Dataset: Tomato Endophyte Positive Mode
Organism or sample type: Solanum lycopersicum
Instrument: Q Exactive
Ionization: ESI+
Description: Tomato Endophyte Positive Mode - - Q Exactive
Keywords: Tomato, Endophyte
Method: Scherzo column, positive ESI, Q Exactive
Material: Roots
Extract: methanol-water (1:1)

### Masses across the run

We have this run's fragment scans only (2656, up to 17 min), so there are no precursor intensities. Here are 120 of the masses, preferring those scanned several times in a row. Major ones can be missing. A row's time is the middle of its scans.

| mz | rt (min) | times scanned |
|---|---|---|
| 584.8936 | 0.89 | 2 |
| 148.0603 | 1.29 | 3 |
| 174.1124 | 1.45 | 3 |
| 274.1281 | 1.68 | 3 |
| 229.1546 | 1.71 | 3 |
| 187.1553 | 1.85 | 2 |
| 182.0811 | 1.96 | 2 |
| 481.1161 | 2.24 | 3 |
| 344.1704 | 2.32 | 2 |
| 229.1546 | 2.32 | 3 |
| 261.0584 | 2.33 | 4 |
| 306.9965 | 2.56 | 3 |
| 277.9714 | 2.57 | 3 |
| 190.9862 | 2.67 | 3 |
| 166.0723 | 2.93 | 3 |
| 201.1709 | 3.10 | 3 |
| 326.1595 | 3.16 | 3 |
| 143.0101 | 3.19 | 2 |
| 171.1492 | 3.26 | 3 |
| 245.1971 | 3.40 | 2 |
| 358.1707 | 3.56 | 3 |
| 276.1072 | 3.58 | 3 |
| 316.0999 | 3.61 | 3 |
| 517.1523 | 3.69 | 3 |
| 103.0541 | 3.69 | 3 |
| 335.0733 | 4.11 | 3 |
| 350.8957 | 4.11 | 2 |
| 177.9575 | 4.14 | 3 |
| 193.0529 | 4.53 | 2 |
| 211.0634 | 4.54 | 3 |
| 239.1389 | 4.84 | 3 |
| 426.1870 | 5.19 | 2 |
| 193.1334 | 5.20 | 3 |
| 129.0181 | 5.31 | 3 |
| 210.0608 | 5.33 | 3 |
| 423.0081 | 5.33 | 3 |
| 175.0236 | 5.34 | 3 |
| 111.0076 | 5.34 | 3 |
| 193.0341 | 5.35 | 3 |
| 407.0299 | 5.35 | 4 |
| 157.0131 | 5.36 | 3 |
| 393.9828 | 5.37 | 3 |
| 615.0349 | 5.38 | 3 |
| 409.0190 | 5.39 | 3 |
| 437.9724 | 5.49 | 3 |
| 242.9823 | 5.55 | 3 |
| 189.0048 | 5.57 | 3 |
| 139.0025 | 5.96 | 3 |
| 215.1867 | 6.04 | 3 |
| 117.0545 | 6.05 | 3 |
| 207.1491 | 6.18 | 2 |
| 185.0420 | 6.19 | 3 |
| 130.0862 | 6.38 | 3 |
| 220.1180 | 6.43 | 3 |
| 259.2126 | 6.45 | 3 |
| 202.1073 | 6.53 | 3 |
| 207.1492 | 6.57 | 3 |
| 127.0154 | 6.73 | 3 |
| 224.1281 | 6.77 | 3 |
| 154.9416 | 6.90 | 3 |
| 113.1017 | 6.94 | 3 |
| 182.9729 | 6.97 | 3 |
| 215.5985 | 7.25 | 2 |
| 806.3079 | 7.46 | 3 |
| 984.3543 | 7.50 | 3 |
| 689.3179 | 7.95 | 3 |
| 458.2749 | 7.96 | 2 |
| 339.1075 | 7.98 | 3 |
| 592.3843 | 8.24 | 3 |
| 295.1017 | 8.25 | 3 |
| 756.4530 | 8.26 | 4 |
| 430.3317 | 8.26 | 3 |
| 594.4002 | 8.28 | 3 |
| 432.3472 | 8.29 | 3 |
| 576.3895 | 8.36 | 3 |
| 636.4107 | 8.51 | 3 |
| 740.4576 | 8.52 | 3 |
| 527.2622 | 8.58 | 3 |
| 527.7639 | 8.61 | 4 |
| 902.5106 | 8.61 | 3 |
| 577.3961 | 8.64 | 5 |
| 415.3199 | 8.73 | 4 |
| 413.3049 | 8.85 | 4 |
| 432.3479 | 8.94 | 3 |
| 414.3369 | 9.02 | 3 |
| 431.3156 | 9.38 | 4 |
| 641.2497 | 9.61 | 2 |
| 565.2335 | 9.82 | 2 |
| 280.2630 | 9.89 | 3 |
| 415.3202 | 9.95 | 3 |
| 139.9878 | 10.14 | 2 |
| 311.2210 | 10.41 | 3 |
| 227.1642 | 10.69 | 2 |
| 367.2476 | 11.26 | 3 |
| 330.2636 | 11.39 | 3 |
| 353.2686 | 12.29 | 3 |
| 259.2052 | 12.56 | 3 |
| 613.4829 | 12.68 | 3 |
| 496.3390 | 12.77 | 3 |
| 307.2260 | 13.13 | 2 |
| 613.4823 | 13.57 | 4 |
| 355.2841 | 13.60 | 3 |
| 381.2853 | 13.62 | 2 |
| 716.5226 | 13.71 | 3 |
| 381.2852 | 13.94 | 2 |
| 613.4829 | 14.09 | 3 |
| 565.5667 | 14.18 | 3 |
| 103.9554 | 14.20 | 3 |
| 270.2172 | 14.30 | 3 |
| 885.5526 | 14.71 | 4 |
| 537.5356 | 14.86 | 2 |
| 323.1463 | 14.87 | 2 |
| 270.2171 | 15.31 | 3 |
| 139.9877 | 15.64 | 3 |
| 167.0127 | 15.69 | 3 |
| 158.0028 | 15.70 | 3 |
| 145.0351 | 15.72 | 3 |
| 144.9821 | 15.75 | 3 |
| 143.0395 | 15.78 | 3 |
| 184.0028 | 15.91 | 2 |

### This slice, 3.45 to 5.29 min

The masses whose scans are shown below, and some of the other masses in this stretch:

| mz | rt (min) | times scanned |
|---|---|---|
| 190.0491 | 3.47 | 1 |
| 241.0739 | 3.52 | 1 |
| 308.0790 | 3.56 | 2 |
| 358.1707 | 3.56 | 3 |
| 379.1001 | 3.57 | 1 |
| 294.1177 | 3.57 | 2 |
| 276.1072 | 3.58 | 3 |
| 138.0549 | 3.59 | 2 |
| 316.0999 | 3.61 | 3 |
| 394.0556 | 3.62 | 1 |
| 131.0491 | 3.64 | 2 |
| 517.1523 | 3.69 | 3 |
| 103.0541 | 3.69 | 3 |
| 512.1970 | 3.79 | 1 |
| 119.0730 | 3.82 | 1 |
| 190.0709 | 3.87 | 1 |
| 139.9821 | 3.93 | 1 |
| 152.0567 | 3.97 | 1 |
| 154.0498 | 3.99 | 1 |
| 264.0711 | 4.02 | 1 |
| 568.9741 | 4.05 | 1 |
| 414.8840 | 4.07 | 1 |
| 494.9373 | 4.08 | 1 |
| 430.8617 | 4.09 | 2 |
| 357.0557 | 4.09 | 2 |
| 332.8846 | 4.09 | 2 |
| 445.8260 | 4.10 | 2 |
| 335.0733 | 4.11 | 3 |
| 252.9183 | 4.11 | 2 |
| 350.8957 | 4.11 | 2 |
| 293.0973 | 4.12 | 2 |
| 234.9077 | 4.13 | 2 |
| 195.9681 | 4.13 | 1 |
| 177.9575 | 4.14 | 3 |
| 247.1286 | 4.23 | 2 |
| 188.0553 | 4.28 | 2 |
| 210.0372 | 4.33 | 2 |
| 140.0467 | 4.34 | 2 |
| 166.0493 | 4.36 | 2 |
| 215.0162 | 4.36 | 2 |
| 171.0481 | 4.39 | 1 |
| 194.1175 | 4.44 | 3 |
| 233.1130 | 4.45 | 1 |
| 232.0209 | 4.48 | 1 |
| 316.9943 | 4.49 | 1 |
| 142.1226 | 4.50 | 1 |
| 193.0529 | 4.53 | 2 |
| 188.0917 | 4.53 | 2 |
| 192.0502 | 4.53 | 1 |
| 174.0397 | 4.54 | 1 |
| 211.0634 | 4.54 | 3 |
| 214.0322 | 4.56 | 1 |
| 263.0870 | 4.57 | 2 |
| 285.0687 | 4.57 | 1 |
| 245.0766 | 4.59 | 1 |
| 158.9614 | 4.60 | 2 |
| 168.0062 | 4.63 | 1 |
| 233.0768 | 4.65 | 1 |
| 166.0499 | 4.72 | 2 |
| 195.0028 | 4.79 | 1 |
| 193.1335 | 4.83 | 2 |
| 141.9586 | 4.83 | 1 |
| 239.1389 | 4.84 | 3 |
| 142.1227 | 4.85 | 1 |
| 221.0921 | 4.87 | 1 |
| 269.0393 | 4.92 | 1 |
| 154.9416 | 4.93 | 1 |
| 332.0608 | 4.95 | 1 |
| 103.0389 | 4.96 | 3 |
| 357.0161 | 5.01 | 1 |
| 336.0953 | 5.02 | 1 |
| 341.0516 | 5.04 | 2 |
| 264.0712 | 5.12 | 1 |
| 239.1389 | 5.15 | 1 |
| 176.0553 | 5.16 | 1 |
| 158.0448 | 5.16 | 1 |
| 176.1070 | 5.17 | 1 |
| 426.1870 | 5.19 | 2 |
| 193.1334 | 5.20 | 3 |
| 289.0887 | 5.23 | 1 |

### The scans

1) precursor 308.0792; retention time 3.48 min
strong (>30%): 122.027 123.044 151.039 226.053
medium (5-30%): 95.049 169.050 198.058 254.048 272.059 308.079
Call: Likely formula C11H17NO7S ([M+H]+, ion C11H18NO7S+).
Peak assignments: 95.049 = C6H7O+ | 122.027 = C3H8NO2S+ | 123.044 = C7H7O2+ | 151.039 = C8H7O3+ | 169.050 = C8H9O4+ | 198.058 = C9H12NO2S+ | 226.053 = C10H12NO3S+ | 254.048 = C11H12NO4S+ | 272.059 = C11H14NO5S+ | 308.079 = precursor

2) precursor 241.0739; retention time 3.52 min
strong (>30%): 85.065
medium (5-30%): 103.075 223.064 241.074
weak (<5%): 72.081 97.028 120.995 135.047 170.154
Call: Likely formula C8H16O6S ([M+H]+, ion C8H17O6S+).
Peak assignments: 85.065 = C5H9O+ | 103.075 = C5H11O2+ | 223.064 = C8H15O5S+ | 241.074 = precursor

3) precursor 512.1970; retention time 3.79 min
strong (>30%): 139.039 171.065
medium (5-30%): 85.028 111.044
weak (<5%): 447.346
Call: Likely formula C20H30O14 ([M+NH4]+, ion C20H34NO14+). Likely class: Organooxygen compounds.
Peak assignments: 85.028 = C4H5O2+ | 111.044 = C6H7O2+ | 139.039 = C7H7O3+ | 171.065 = C8H11O4+

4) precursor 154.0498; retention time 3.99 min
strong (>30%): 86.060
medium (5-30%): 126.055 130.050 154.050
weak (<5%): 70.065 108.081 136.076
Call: Ion formula C7H8NO3+; adduct and structure open.
Peak assignments: 126.055 = C6H8NO2+ | 154.050 = precursor

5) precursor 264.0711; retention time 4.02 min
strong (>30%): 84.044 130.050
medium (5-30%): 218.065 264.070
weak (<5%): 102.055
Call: Likely formula C9H13NO8 ([M+H]+, ion C9H14NO8+). Likely class: Carboxylic acids and derivatives.
Peak assignments: 84.044 = C4H6NO+ | 130.050 = C5H8NO3+ | 218.065 = C8H12NO6+ | 264.070 = precursor

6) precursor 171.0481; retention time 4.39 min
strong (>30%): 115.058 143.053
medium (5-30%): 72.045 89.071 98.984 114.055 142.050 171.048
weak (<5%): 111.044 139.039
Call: Ion formula C7H8NO4+; adduct and structure open. What was isolated is the M+1 isotope of that ion.

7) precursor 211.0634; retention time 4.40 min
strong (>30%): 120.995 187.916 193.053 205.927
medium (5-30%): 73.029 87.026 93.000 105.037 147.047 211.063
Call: Likely formula C7H14O5S ([M+H]+, ion C7H15O5S+).
Peak assignments: 73.029 = C3H5O2+ | 87.026 = C4H7S+ | 93.000 = C2H5O2S+ | 105.037 = C4H9OS+ | 120.995 = C3H5O3S+ | 147.047 = C6H11O2S+ | 193.053 = C7H13O4S+ | 211.063 = precursor

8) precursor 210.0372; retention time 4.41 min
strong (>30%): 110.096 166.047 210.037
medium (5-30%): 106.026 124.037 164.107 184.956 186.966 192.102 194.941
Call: Likely formula C7H9NO5 ([M+Na]+, ion C7H9NNaO5+).
Peak assignments: 106.026 = C4H5NNaO+ | 124.037 = C4H7NNaO2+ | 166.047 = C6H9NNaO3+ | 210.037 = precursor

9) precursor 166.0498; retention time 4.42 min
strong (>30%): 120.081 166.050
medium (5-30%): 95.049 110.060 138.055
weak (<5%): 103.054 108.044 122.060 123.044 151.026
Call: Likely formula C8H7NO3 ([M+H]+, ion C8H8NO3+).

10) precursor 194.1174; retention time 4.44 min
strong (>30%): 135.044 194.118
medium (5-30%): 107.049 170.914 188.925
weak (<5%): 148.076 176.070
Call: Tentatively (4-carboxyphenyl)methyl-trimethylazanium, C[N+](C)(C)Cc1ccc(C(=O)O)cc1 (C11H16NO2, [M]+).
Peak assignments: 107.049 = C7H7O+ | 135.044 = C8H7O2+ | 194.118 = precursor
Structure candidates for C11H16NO2 [M]+, most likely first: (4-carboxyphenyl)methyl-trimethylazanium, C[N+](C)(C)Cc1ccc(C(=O)O)cc1 0.52 | (3-carboxyphenyl)methyl-trimethylazanium, C[N+](C)(C)Cc1cccc(C(=O)O)c1 0.03 | something else 0.45

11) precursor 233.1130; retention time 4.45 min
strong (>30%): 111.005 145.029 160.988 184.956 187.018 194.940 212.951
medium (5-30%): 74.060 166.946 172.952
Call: Likely inorganic or metal-containing ion.

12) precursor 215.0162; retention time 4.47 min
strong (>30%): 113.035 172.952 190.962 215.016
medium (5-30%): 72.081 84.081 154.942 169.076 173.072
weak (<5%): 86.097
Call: Likely inorganic or metal-containing ion.

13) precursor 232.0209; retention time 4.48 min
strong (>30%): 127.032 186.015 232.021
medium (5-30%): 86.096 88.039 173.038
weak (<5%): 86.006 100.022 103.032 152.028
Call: Likely formula C7H9N3O2S2 ([M+H]+, ion C7H10N3O2S2+).
Peak assignments: 86.006 = C3H4NS+ | 88.039 = C3H6NO2+ | 103.032 = C3H7N2S+ | 127.032 = C5H7N2S+ | 173.038 = C6H9N2O2S+ | 186.015 = C6H8N3S2+ | 232.021 = precursor
Structure candidates for C7H9N3O2S2 [M+H]+, most likely first: O=C(O)C1CSC(N2CCNC2=S)=N1 (in silico) 0.13 | O=C(O)C1CSC(NC2=NCCS2)=N1 (in silico) 0.03 | something else 0.84

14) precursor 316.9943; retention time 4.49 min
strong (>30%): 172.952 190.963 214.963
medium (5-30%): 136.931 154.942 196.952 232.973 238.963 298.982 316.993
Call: Likely inorganic or metal-containing ion.

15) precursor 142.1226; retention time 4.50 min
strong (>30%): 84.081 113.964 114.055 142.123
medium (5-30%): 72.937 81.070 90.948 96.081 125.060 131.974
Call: Ion formula C8H16NO+; adduct and structure open.

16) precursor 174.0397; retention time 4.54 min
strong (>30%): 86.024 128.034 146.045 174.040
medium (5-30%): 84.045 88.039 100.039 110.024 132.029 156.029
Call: Ion formula C6H8NO5+; adduct and structure open.
Peak assignments: 84.045 = C4H6NO+ | 86.024 = C3H4NO2+ | 88.039 = C3H6NO2+ | 100.039 = C4H6NO2+ | 110.024 = C5H4NO2+ | 128.034 = C5H6NO3+ | 132.029 = C4H6NO4+ | 146.045 = C5H8NO4+ | 156.029 = C6H6NO4+ | 174.040 = precursor

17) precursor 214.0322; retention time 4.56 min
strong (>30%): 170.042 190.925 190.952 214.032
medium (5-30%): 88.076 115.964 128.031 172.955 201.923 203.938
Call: Likely formula C6H9NO6 ([M+Na]+, ion C6H9NNaO6+).

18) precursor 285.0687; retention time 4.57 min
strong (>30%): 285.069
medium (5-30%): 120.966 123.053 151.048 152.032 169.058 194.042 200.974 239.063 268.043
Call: Likely formula C9H14N2O7 ([M+Na]+, ion C9H14N2NaO7+). Likely class: Carboxylic acids and derivatives.
Peak assignments: 123.053 = C4H8N2NaO+ | 151.048 = C5H8N2NaO2+ | 152.032 = C5H7NNaO3+ | 169.058 = C5H10N2NaO3+ | 194.042 = C7H9NNaO4+ | 239.063 = C8H12N2NaO5+ | 268.043 = C9H11NNaO7+ | 285.069 = precursor
Structure candidates for C9H14N2O7 [M+Na]+, most likely first: NC(=O)CCC(NC(=O)CC(O)C(=O)O)C(=O)O (in silico) 0.22 | something else 0.78

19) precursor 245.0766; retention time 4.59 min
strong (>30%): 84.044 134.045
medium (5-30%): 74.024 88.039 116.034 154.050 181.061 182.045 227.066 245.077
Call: [M+H]+ of C9H12N2O6; a weak lead is PyroGlu-Asp, O=C(O)CC(NC(=O)C1CCC(=O)N1)C(=O)O or something close to it.
Peak assignments: 74.024 = C2H4NO2+ | 84.044 = C4H6NO+ | 88.039 = C3H6NO2+ | 116.034 = C4H6NO3+ | 134.045 = C4H8NO4+ | 154.050 = C7H8NO3+ | 181.061 = C8H9N2O3+ | 182.045 = C8H8NO4+ | 227.066 = C9H11N2O5+ | 245.077 = precursor

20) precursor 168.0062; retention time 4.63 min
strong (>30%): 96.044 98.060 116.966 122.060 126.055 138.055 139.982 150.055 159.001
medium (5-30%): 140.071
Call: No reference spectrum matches. No formula scored well.

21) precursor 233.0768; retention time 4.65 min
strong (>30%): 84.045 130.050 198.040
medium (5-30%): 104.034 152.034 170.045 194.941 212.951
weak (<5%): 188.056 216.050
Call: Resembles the [M+H]+ spectrum of Aceglutamide (CC(=O)NC(CCC(N)=O)C(=O)O, m/z 189.0870); the precursor differs by +CO2. That gives C8H12N2O6 ([M+H]+). The scaffold is a hypothesis.
Peak assignments: 84.045 = C4H6NO+ | 104.034 = C3H6NO3+ | 130.050 = C5H8NO3+ | 188.056 = C7H10NO5+ | 216.050 = C8H10NO6+

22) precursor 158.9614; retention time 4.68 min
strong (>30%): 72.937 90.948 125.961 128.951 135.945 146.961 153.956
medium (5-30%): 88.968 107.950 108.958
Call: Likely salt cluster ion.

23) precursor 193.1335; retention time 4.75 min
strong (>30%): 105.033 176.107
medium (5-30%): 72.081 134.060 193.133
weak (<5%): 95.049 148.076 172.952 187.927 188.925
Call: Tentatively Aminobutyl benzamide, NCCCCNC(=O)c1ccccc1 (C11H16N2O, [M+H]+). Likely class: Benzene and substituted derivatives.
Peak assignments: 72.081 = C4H10N+ | 105.033 = C7H5O+ | 134.060 = C8H8NO+ | 176.107 = C11H14NO+ | 193.133 = precursor
Structure candidates for C11H16N2O [M+H]+, most likely first: Aminobutyl benzamide, NCCCCNC(=O)c1ccccc1 0.68 | something else 0.32

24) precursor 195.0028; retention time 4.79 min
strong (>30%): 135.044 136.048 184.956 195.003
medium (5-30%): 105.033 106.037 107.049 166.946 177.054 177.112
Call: Likely calcium adduct ion: CaC7H9NOS+.

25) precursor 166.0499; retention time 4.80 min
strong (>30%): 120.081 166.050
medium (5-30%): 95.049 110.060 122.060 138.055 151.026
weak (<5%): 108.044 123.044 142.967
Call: Likely formula C8H7NO3 ([M+H]+, ion C8H8NO3+).
Peak assignments: 95.049 = C6H7O+ | 108.044 = C6H6NO+ | 110.060 = C6H8NO+ | 122.060 = C7H8NO+ | 123.044 = C7H7O2+ | 138.055 = C7H8NO2+ | 151.026 = C7H5NO3+• | 166.050 = precursor
Structure candidates for C8H7NO3 [M+H]+, most likely first: Coixol, COc1ccc2nc(O)oc2c1 0.46 | 5-methoxy-3H-1,3-benzoxazol-2-one, COc1ccc2oc(=O)[nH]c2c1 0.11 | something else 0.43

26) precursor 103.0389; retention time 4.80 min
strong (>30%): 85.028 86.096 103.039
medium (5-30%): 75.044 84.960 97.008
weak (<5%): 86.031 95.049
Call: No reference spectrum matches. No formula scored well. Neutral losses: H2O to 85.028, CO to 75.044. By mass alone: 85.028 C4H5O2+, 75.044 C3H7O2+.

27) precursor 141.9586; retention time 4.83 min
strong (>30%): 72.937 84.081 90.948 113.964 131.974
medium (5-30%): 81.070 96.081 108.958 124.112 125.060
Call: Likely inorganic or metal-containing ion.

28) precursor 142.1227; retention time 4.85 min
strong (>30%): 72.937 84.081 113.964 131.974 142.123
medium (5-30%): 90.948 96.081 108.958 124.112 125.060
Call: Likely formula C8H15NO ([M+H]+, ion C8H16NO+).

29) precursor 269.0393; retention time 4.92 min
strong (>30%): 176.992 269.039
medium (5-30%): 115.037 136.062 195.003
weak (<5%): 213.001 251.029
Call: Tentatively glycero-3-phospho-(1'-glycerol), O=P(O)(OCC(O)CO)OCC(O)CO (C6H15O8P, [M+Na]+).
Peak assignments: 115.037 = C3H8NaO3+ | 176.992 = C3H7NaO5P+ | 195.003 = C3H9NaO6P+ | 251.029 = C6H13NaO7P+ | 269.039 = precursor
Structure candidates for C6H15O8P [M+Na]+, most likely first: glycero-3-phospho-(1'-glycerol), O=P(O)(OCC(O)CO)OCC(O)CO 0.51 | bis(1,3-dihydroxypropan-2-yl) hydrogen phosphate, O=P(O)(OC(CO)CO)OC(CO)CO 0.07 | O=P(O)(OCC(O)CO)OC(CO)CO 0.04 | something else 0.38

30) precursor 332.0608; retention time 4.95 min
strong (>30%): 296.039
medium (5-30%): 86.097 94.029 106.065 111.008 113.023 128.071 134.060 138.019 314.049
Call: Ion formula C12H14NO10+; adduct and structure open.
Peak assignments: 94.029 = C5H4NO+ | 106.065 = C7H8N+ | 111.008 = C5H3O3+ | 113.023 = C5H5O3+ | 128.071 = C6H10NO2+ | 134.060 = C8H8NO+ | 138.019 = C6H4NO3+ | 296.039 = C12H10NO8+

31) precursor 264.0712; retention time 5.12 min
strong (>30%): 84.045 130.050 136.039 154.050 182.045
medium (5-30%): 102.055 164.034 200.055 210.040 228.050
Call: Likely formula C9H13NO8 ([M+H]+, ion C9H14NO8+). Likely class: Carboxylic acids and derivatives.
Peak assignments: 84.045 = C4H6NO+ | 102.055 = C4H8NO2+ | 130.050 = C5H8NO3+ | 136.039 = C7H6NO2+ | 154.050 = C7H8NO3+ | 164.034 = C8H6NO3+ | 182.045 = C8H8NO4+ | 200.055 = C8H10NO5+ | 210.040 = C9H8NO5+ | 228.050 = C9H10NO6+

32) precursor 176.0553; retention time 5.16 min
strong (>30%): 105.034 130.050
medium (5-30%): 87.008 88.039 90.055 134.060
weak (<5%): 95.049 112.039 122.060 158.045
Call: Likely formula C6H9NO5 ([M+H]+, ion C6H10NO5+).

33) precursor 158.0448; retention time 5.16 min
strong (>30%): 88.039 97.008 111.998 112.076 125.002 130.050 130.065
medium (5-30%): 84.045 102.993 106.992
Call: Ion formula C6H8NO4+; adduct and structure open. Some main peaks are unassigned, so the spectrum may be mixed.

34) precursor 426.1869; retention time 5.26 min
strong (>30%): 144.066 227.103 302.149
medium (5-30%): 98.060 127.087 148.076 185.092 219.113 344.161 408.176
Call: Likely formula C19H27N3O8 ([M+H]+, ion C19H28N3O8+).
Peak assignments: 98.060 = C5H8NO+ | 127.087 = C6H11N2O+ | 144.066 = C6H10NO3+ | 148.076 = C9H10NO+ | 185.092 = C8H13N2O3+ | 219.113 = C12H15N2O2+ | 227.103 = C10H15N2O4+ | 302.149 = C16H20N3O3+ | 344.161 = C18H22N3O4+ | 408.176 = C19H26N3O7+
Structure candidates for C19H27N3O8 [M+H]+, most likely first: CC(=O)NC(CCNC(CCNC(Cc1ccc(O)cc1)C(=O)O)C(=O)O)C(=O)O (in silico) 0.13 | something else 0.87

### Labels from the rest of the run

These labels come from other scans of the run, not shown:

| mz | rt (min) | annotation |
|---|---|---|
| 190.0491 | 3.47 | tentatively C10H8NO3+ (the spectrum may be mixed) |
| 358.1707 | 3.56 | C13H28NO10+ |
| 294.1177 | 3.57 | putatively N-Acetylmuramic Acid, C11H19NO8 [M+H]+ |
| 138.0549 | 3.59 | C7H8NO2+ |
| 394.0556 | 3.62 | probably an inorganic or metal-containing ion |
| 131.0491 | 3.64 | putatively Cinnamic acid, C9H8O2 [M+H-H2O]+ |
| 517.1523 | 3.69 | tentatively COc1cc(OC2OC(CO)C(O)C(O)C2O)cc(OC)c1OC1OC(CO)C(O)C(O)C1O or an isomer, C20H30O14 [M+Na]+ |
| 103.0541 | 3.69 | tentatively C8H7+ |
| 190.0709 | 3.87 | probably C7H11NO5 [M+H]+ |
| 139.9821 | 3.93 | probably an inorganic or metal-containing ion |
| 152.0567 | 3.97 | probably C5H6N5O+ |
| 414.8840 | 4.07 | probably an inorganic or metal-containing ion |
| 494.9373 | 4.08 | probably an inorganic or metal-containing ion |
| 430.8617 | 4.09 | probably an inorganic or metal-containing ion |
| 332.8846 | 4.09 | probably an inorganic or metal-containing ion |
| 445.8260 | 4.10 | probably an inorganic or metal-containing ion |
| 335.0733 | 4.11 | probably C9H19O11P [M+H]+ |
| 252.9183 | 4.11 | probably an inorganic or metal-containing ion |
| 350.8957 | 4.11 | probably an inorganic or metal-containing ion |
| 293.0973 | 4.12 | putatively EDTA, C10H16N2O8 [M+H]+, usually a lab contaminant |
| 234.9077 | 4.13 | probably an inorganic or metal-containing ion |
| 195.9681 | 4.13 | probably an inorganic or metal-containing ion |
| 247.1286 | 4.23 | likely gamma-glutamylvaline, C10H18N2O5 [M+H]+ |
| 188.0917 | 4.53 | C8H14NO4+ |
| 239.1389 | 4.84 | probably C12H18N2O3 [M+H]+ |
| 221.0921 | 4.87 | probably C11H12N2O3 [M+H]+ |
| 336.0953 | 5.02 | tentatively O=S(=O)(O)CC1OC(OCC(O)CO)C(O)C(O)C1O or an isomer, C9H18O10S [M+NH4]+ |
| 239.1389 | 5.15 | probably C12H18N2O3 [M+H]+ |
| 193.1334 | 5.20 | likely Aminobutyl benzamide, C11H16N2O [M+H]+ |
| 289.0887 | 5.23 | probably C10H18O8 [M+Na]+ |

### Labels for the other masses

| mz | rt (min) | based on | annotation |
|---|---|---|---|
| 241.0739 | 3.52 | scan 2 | probably C8H16O6S [M+H]+ |
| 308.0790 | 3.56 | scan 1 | probably C11H17NO7S [M+H]+ |
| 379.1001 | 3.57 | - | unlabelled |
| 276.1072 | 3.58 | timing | probably [M+H-H2O]+ of the molecule that gives 294.1177 (putatively N-Acetylmuramic Acid) |
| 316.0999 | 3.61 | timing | probably [M+Na]+ of the molecule that gives 294.1177 (putatively N-Acetylmuramic Acid) |
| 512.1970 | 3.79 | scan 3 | probably C20H30O14 [M+NH4]+ |
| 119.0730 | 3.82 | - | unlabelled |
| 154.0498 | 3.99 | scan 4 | C7H8NO3+ |
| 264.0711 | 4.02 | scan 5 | probably C9H13NO8 [M+H]+ |
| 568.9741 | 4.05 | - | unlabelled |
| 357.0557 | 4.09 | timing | probably [M+Na]+ of the molecule that gives 335.0733 (C9H19O11P) |
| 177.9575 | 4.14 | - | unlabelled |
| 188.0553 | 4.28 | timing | probably [M+H]+ of the molecule that gives 210.0372 (C7H9NO5) |
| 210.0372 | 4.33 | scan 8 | probably C7H9NO5 [M+Na]+ |
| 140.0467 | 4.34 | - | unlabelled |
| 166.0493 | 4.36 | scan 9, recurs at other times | probably C8H7NO3 [M+H]+ (perhaps background, or a peak's tail) |
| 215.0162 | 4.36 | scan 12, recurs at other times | probably an inorganic or metal-containing ion (perhaps background, or a peak's tail) |
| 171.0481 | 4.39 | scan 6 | perhaps an isotope peak of C7H8NO4+ |
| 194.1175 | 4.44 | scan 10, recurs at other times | tentatively (4-carboxyphenyl)methyl-trimethylazanium, C11H16NO2 [M]+, usually a lab contaminant (perhaps background, or a peak's tail) |
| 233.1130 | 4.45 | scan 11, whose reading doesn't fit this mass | unlabelled |
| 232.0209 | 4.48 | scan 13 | probably C7H9N3O2S2 [M+H]+ |
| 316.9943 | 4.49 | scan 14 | probably an inorganic or metal-containing ion |
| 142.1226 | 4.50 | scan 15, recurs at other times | probably C8H16NO+ (perhaps background, or a peak's tail) |
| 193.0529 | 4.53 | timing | probably [M+H-H2O]+ of the molecule that gives 211.0634 (C7H14O5S) |
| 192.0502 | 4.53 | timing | probably [M+H]+ of the molecule that gives 214.0322 (C6H9NO6) |
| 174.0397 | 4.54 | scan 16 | C6H8NO5+ |
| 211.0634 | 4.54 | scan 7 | probably C7H14O5S [M+H]+ |
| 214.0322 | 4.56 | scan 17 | probably C6H9NO6 [M+Na]+ |
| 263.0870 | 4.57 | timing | probably [M+H]+ of the molecule that gives 285.0687 (C9H14N2O7) |
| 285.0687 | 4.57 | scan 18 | probably C9H14N2O7 [M+Na]+ |
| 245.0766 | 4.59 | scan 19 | tentatively PyroGlu-Asp or an isomer, C9H12N2O6 [M+H]+ |
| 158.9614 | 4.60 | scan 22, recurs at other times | probably a salt cluster ion (perhaps background, or a peak's tail) |
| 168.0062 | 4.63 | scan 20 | unlabelled |
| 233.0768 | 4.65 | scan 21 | probably C8H12N2O6 [M+H]+ |
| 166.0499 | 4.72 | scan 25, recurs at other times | probably C8H7NO3 [M+H]+ (perhaps background, or a peak's tail) |
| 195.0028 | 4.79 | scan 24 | probably a calcium adduct ion |
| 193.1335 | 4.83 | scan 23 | tentatively Aminobutyl benzamide, C11H16N2O [M+H]+ |
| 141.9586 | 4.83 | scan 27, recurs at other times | probably an inorganic or metal-containing ion (perhaps background, or a peak's tail) |
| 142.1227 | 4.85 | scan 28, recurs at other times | probably C8H15NO [M+H]+ (perhaps background, or a peak's tail) |
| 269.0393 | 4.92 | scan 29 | tentatively glycero-3-phospho-(1'-glycerol), C6H15O8P [M+Na]+ |
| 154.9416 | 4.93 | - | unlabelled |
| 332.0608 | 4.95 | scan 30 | C12H14NO10+ |
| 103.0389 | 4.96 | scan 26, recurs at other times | unlabelled (perhaps background, or a peak's tail) |
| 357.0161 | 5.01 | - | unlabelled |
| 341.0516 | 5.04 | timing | probably [M+Na]+ of the molecule that gives 336.0953 (tentatively O=S(=O)(O)CC1OC(OCC(O)CO)C(O)C(O)C1O or an isomer) |
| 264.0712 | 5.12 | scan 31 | probably C9H13NO8 [M+H]+ |
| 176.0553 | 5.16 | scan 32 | probably C6H9NO5 [M+H]+ |
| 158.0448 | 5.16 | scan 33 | probably C6H8NO4+ (the spectrum may be mixed) |
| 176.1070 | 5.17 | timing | probably [M+H-NH3]+ of the molecule that gives 193.1334 (likely Aminobutyl benzamide) |
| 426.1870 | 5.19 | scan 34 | probably C19H27N3O8 [M+H]+ |

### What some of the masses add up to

- At 3.57 min, 3 masses probably come from one molecule, putatively N-Acetylmuramic Acid (C11H19NO8): 294.1177 [M+H]+, 316.0999 [M+Na]+ and 276.1072 [M+H-H2O]+.
- At 4.11 min, 2 masses probably come from one molecule, C9H19O11P: 335.0733 [M+H]+ and 357.0557 [M+Na]+.
- At 4.33 min, 2 masses probably come from one molecule, C7H9NO5: 210.0372 [M+Na]+ and 188.0553 [M+H]+.
- At 4.54 min, 2 masses probably come from one molecule, C7H14O5S: 211.0634 [M+H]+ and 193.0529 [M+H-H2O]+.
- At 4.56 min, 2 masses probably come from one molecule, C6H9NO6: 214.0322 [M+Na]+ and 192.0502 [M+H]+.
- At 4.57 min, 2 masses probably come from one molecule, C9H14N2O7: 285.0687 [M+Na]+ and 263.0870 [M+H]+.
- At 5.02 min, 2 masses probably come from one molecule, tentatively O=S(=O)(O)CC1OC(OCC(O)CO)C(O)C(O)C1O or an isomer (C9H18O10S): 336.0953 [M+NH4]+ and 341.0516 [M+Na]+.
- At 5.20 min, 2 masses probably come from one molecule, likely Aminobutyl benzamide (C11H16N2O): 193.1334 [M+H]+ and 176.1070 [M+H-NH3]+.